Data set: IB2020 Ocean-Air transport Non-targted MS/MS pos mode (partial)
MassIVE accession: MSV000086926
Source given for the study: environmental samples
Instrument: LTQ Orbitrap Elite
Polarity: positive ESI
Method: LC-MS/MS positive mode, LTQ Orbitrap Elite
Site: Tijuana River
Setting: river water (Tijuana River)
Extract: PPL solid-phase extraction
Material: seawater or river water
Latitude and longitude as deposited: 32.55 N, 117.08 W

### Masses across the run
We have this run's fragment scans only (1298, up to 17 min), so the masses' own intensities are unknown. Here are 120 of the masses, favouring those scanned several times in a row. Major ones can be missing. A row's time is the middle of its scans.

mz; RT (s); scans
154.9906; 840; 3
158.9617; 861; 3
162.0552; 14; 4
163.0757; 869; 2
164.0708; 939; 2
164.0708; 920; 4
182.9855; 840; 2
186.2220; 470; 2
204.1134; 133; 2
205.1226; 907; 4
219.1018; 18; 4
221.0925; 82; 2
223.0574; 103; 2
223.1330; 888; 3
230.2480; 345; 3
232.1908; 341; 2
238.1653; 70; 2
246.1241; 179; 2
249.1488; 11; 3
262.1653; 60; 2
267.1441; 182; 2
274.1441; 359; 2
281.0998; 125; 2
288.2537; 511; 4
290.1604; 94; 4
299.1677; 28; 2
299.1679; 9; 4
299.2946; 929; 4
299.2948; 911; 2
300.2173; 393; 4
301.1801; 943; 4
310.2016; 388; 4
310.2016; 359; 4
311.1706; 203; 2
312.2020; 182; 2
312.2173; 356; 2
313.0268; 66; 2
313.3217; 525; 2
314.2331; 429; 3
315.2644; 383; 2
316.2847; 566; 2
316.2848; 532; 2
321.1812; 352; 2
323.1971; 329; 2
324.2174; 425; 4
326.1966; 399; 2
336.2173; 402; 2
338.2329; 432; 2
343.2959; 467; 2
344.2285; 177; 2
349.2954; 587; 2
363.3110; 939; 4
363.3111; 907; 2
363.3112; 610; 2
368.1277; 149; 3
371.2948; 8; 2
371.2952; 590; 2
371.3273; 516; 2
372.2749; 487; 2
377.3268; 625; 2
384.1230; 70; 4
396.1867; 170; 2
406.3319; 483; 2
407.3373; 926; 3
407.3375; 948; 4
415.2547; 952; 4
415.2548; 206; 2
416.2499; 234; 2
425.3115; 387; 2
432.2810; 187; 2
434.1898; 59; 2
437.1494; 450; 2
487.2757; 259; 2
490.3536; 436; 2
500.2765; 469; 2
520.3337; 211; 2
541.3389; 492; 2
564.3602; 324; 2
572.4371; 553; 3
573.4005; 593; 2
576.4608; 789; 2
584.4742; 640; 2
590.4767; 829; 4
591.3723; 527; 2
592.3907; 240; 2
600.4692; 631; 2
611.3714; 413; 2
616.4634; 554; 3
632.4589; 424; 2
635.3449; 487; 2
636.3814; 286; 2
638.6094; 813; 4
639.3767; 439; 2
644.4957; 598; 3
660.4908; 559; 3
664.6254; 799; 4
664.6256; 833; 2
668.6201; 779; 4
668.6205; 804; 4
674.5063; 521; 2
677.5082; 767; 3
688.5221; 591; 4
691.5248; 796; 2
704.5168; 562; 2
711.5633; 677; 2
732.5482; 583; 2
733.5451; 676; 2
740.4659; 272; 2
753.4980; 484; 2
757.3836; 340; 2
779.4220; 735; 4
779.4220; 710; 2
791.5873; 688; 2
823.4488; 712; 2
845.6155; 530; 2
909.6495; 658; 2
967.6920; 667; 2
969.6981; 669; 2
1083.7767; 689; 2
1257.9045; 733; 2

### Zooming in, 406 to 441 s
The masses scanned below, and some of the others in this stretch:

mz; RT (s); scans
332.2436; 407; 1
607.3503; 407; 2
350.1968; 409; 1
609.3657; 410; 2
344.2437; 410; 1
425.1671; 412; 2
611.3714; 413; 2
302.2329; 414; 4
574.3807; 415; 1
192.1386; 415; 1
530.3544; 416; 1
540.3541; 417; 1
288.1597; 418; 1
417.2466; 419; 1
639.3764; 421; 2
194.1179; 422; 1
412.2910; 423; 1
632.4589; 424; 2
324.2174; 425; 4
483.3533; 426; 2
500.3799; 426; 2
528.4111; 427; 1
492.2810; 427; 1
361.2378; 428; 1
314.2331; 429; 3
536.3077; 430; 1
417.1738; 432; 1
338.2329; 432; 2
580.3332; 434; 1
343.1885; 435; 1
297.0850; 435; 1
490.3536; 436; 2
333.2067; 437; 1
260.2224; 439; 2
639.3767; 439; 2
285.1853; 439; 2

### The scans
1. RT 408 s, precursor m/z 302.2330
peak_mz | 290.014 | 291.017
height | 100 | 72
Tentative composition C16H32NO4+. This scan alone may not settle the call.

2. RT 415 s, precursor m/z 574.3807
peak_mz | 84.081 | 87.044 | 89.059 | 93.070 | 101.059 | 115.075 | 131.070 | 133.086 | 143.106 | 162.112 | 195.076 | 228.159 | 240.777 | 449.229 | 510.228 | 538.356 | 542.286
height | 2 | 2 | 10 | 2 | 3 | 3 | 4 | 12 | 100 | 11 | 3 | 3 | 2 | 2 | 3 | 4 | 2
[M+NH4]+ of C26H52O12; best candidate, uncertain: CCCCCC(=O)OCCOCCOCCOCCOCCOCCOCCOCCOCCOCCO. Confidence 0.69. Likely class: Fatty Acyls.
Possible structures for C26H52O12 [M+NH4]+ (probability): CCCCCC(=O)OCCOCCOCCOCCOCCOCCOCCOCCOCCOCCO: 0.69; something else: 0.31
Peaks: 538.356 C26H52NO10+ (loss of 2 H2O); 162.112 C7H16NO3+; 143.106 C8H15O2+; 133.086 C6H13O3+; 131.070 C6H11O3+; 89.059 C4H9O2+

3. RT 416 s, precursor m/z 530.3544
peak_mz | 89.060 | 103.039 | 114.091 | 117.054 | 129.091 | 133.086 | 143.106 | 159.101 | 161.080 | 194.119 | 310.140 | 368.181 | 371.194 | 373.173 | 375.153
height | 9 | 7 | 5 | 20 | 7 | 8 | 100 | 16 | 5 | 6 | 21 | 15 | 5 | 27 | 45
Tentative composition C24H52NO11+. Confidence 0.51.
Peaks: 161.080 C7H13O4+; 159.101 C8H15O3+; 143.106 C8H15O2+; 133.086 C6H13O3+; 129.091 C7H13O2+; 117.054 C5H9O3+; 103.039 C4H7O3+; 89.060 C4H9O2+

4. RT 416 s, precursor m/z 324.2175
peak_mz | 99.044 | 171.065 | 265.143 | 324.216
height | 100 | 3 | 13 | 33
The ion is C18H30NO4+. Confidence 1.00.
Peaks: 324.216 C18H30NO4+ precursor; 265.143 C15H21O4+ (loss of C3H9N); 99.044 C5H7O2+

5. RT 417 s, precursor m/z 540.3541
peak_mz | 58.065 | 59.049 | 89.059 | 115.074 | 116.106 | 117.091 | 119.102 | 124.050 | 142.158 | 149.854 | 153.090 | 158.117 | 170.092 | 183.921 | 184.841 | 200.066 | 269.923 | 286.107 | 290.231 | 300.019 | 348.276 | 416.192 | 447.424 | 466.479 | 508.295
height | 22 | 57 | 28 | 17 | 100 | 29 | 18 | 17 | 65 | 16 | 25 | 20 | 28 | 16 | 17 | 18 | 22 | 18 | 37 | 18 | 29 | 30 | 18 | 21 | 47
Tentative composition C29H50NO8+. Confidence 0.61.
Possible structures for C29H49NO8 [M+H]+ (probability): Erythralosamine, CCC1OC(=O)C(C)C(O)C(C)C(OC2OC(C)CC(N(C)C)C2O)C2(C)CC(C)C3(OC1(C)C=C3C)O2: 0.21; something else: 0.79
Peaks: 290.231 C15H32NO4+; 286.107 C16H16NO4+; 158.117 C8H16NO2+; 153.090 C9H13O2+; 142.158 C9H20N+; 117.091 C6H13O2+; 116.106 C6H14NO+; 115.074 C6H11O2+; 59.049 C3H7O+; 58.065 C3H8N+

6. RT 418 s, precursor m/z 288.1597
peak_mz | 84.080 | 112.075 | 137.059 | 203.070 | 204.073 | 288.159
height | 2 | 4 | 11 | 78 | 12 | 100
The ion is C17H22NO3+. Confidence 1.00.
Peaks: 288.159 C17H22NO3+ precursor; 203.070 C12H11O3+ (loss of C5H11N); 137.059 C8H9O2+; 112.075 C6H10NO+

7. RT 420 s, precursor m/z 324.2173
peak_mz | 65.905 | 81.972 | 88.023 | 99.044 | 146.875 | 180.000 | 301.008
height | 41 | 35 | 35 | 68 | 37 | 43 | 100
Tentative composition C18H30NO4+.

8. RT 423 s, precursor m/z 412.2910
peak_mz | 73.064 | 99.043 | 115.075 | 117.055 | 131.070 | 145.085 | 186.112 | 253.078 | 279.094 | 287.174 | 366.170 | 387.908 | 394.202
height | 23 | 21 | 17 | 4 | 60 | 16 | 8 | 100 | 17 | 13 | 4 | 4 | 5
Likely formula C19H38O8 ([M+NH4]+, ion C19H42NO8+). This scan alone may not settle the call. Confidence 0.77.
Peaks: 186.112 C9H16NO3+; 145.085 C7H13O3+; 131.070 C6H11O3+; 115.075 C6H11O2+; 99.043 C5H7O2+; 73.064 C4H9O+

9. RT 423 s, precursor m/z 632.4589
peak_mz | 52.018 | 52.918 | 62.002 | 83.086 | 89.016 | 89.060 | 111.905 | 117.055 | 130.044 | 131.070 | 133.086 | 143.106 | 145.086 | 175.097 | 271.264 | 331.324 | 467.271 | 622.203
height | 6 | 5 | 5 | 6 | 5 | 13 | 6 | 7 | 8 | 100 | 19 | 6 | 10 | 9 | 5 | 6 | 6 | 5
Likely formula C30H62O12 ([M+NH4]+, ion C30H66NO12+). This scan alone may not settle the call. Confidence 0.78.
Peaks: 145.086 C7H13O3+; 143.106 C8H15O2+; 133.086 C6H13O3+; 131.070 C6H11O3+; 117.055 C5H9O3+; 89.060 C4H9O2+; 83.086 C6H11+

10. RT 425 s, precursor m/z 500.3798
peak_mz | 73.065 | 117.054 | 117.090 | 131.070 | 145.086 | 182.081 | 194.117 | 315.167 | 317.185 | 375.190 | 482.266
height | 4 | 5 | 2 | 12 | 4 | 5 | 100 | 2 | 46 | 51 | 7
The ion is C24H54NO9+. Confidence 0.96. Likely class: Organooxygen compounds. This scan alone may not settle the call.
Peaks: 194.117 C11H16NO2+; 182.081 C9H12NO3+; 145.086 C7H13O3+; 131.070 C6H11O3+; 117.054 C5H9O3+

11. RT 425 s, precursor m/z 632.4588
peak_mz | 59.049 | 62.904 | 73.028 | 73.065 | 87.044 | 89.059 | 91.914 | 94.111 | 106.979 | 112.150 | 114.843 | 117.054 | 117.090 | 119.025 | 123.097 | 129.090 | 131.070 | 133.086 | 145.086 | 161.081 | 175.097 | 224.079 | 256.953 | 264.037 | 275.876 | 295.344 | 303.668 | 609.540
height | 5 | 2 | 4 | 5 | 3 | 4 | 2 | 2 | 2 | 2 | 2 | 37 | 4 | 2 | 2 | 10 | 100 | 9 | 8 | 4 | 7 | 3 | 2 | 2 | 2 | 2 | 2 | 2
Tentative composition C30H66NO12+. Confidence 0.68.
Peaks: 175.097 C8H15O4+; 161.081 C7H13O4+; 145.086 C7H13O3+; 133.086 C6H13O3+; 131.070 C6H11O3+; 129.090 C7H13O2+; 117.090 C6H13O2+; 117.054 C5H9O3+; 73.065 C4H9O+; 59.049 C3H7O+

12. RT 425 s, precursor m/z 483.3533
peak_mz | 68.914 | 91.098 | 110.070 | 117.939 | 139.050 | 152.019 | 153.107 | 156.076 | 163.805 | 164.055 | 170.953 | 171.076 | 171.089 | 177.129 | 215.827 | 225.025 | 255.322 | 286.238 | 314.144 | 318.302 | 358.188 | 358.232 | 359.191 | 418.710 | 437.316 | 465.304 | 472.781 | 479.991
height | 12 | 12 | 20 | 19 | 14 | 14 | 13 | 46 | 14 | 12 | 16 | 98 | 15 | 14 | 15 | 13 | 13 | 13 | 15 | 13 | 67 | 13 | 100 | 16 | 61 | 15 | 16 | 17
Tentative composition C24H51O9+. This scan alone may not settle the call.

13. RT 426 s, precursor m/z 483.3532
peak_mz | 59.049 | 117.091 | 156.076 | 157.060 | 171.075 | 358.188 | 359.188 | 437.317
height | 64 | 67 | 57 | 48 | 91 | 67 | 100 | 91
Tentative composition C24H51O9+.

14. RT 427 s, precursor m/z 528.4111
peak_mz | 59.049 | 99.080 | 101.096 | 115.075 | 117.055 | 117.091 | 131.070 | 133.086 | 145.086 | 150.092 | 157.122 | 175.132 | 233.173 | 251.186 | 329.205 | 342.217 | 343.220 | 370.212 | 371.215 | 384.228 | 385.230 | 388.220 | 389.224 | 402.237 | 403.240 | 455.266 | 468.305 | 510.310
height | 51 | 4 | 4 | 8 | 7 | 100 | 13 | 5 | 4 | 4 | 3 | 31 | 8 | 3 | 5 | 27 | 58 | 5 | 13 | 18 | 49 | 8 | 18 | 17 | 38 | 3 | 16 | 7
Likely formula C26H54O9 ([M+NH4]+, ion C26H58NO9+).

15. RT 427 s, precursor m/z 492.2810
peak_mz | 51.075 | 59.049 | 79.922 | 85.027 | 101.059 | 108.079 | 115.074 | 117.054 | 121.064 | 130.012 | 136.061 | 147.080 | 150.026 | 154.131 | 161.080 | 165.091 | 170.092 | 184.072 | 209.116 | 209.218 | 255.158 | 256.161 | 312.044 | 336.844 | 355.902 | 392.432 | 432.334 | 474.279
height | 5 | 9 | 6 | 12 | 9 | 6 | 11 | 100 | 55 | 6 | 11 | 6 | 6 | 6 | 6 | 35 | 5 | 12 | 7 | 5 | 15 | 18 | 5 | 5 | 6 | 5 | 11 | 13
Small ions: 170.092 C7H12N3O2+, 165.091 C10H13O2+, 136.061 C5H6N5+, 121.064 C8H9O+, 117.054 C5H9O3+, 59.049 C3H7O+.

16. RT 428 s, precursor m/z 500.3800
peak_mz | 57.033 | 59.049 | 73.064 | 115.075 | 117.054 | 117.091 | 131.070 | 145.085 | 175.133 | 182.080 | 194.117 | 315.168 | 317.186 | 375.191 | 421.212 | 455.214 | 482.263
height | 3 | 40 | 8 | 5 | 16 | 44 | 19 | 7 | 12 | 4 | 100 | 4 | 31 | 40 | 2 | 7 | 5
The ion is C24H54NO9+. Confidence 0.96. Likely class: Organooxygen compounds. This scan alone may not settle the call.
Peaks: 194.117 C11H16NO2+; 182.080 C9H12NO3+; 175.133 C9H19O3+; 145.085 C7H13O3+; 131.070 C6H11O3+; 117.091 C6H13O2+; 117.054 C5H9O3+; 115.075 C6H11O2+; 73.064 C4H9O+; 59.049 C3H7O+

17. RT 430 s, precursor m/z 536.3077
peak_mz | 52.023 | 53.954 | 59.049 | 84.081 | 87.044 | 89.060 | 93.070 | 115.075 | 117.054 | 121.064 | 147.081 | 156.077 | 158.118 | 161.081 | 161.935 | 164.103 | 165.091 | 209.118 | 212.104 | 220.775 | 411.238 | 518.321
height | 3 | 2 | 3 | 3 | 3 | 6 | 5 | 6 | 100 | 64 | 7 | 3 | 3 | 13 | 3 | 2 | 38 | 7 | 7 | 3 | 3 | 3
[M+NH4]+ of C25H42O11; best candidate, uncertain: COC(=O)COCCOCCOCCOCCOCCOCCOCCOCCOc1ccccc1. Confidence 0.56. Likely class: Phenol ethers.
Possible structures for C25H42O11 [M+NH4]+ (probability): COC(=O)COCCOCCOCCOCCOCCOCCOCCOCCOc1ccccc1: 0.56; O=C(O)CCOCCOCCOCCOCCOCCOCCOCCOCCOc1ccccc1: 0.08; something else: 0.36
Peaks: 165.091 C10H13O2+; 161.081 C7H13O4+; 147.081 C10H11O+; 121.064 C8H9O+; 117.054 C5H9O3+; 115.075 C6H11O2+; 93.070 C7H9+; 89.060 C4H9O2+

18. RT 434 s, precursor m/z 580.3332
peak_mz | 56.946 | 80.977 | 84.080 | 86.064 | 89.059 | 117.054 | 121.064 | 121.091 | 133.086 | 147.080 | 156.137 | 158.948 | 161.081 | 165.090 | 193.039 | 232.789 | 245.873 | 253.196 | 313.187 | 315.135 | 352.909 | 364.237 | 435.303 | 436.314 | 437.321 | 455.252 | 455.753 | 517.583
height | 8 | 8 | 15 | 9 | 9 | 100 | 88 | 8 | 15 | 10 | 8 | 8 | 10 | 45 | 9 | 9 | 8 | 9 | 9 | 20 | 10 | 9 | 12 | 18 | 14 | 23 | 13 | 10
Tentative composition C27H50NO12+. Confidence 0.83.
Peaks: 165.090 C10H13O2+; 161.081 C7H13O4+; 156.137 C9H18NO+; 147.080 C10H11O+; 133.086 C6H13O3+; 121.064 C8H9O+; 117.054 C5H9O3+; 89.059 C4H9O2+; 84.080 C5H10N+

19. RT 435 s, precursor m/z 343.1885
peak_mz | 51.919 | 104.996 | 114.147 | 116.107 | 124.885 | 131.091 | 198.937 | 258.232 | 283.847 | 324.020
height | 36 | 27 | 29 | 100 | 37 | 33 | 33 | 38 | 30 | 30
Tentative composition C14H32O7P+. This scan alone may not settle the call.

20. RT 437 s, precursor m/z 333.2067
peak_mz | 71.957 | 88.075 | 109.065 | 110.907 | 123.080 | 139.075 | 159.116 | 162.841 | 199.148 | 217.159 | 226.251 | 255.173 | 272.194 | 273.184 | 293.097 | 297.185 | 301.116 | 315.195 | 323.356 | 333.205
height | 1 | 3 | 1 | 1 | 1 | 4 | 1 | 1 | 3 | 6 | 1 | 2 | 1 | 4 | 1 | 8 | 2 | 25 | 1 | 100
Likely formula C20H28O4 ([M+H]+, ion C20H29O4+). Confidence 0.86.
Peaks: 333.205 C20H29O4+ precursor; 315.195 C20H27O3+ (loss of H2O); 273.184 C18H25O2+ (loss of C2H4O2); 255.173 C18H23O+ (loss of C2H6O3); 217.159 C15H21O+; 199.148 C15H19+; 159.116 C12H15+; 139.075 C8H11O2+

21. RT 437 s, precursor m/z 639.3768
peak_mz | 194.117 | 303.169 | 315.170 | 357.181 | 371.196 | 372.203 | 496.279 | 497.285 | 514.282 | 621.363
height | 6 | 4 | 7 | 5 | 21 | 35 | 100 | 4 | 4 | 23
Tentative composition C35H51N4O7+. Confidence 0.68.
Peaks: 621.363 C35H49N4O6+ (loss of H2O); 496.279 C28H38N3O5+; 372.203 C21H28N2O4+•; 371.196 C21H27N2O4+; 357.181 C20H25N2O4+; 315.170 C18H23N2O3+; 194.117 C11H16NO2+

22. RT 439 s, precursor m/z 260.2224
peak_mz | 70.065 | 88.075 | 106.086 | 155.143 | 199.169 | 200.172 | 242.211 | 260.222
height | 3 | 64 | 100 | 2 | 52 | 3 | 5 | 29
[M+H]+ of C14H29NO3, probably N,N-bis(2-hydroxyethyl)decanamide, CCCCCCCCCC(=O)N(CCO)CCO. Confidence 0.77. Likely class: Fatty Acyls.
Possible structures for C14H29NO3 [M+H]+ (probability): N,N-bis(2-hydroxyethyl)decanamide, CCCCCCCCCC(=O)N(CCO)CCO: 0.77; something else: 0.23
Peaks: 260.222 C14H30NO3+ precursor; 242.211 C14H28NO2+ (loss of H2O); 199.169 C12H23O2+ (loss of C2H7NO); 106.086 C4H12NO2+ from *N(CCO)CCO; 88.075 C4H10NO+

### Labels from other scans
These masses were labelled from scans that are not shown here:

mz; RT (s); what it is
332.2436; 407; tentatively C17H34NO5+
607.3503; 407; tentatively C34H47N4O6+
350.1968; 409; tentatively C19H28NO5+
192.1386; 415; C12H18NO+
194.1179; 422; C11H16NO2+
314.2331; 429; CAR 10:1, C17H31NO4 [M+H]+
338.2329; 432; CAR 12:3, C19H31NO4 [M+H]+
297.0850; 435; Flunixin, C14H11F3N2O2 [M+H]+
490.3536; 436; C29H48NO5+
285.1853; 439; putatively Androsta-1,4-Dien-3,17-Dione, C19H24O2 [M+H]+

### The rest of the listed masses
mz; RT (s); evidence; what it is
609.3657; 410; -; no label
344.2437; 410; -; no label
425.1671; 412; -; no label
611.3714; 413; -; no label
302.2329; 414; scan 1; tentatively C16H32NO4+
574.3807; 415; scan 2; tentatively CCCCCC(=O)OCCOCCOCCOCCOCCOCCOCCOCCOCCOCCO, C26H52O12 [M+NH4]+, usually a lab contaminant
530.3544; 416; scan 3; tentatively C24H52NO11+
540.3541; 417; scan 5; tentatively C29H50NO8+
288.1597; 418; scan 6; C17H22NO3+
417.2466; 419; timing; probably [M+Na]+ of the molecule that gives 412.2910 (C19H38O8)
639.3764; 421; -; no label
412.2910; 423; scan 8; probably C19H38O8 [M+NH4]+
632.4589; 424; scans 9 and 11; probably C30H62O12 [M+NH4]+
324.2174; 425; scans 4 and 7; C18H30NO4+
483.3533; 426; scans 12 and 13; tentatively C24H51O9+
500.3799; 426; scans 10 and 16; probably C24H54NO9+
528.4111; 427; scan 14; probably C26H54O9 [M+NH4]+
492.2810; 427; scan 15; no label
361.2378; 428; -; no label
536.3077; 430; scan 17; tentatively COC(=O)COCCOCCOCCOCCOCCOCCOCCOCCOc1ccccc1, C25H42O11 [M+NH4]+, usually a lab contaminant
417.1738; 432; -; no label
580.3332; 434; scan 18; tentatively C27H50NO12+
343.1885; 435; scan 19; tentatively C14H32O7P+
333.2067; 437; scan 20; probably C20H28O4 [M+H]+
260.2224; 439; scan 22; likely N,N-bis(2-hydroxyethyl)decanamide, C14H29NO3 [M+H]+, usually a lab contaminant
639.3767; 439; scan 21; tentatively C35H51N4O7+

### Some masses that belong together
- At 423 s, 2 masses probably come from one molecule, C19H38O8: 412.2910 [M+NH4]+ and 417.2466 [M+Na]+.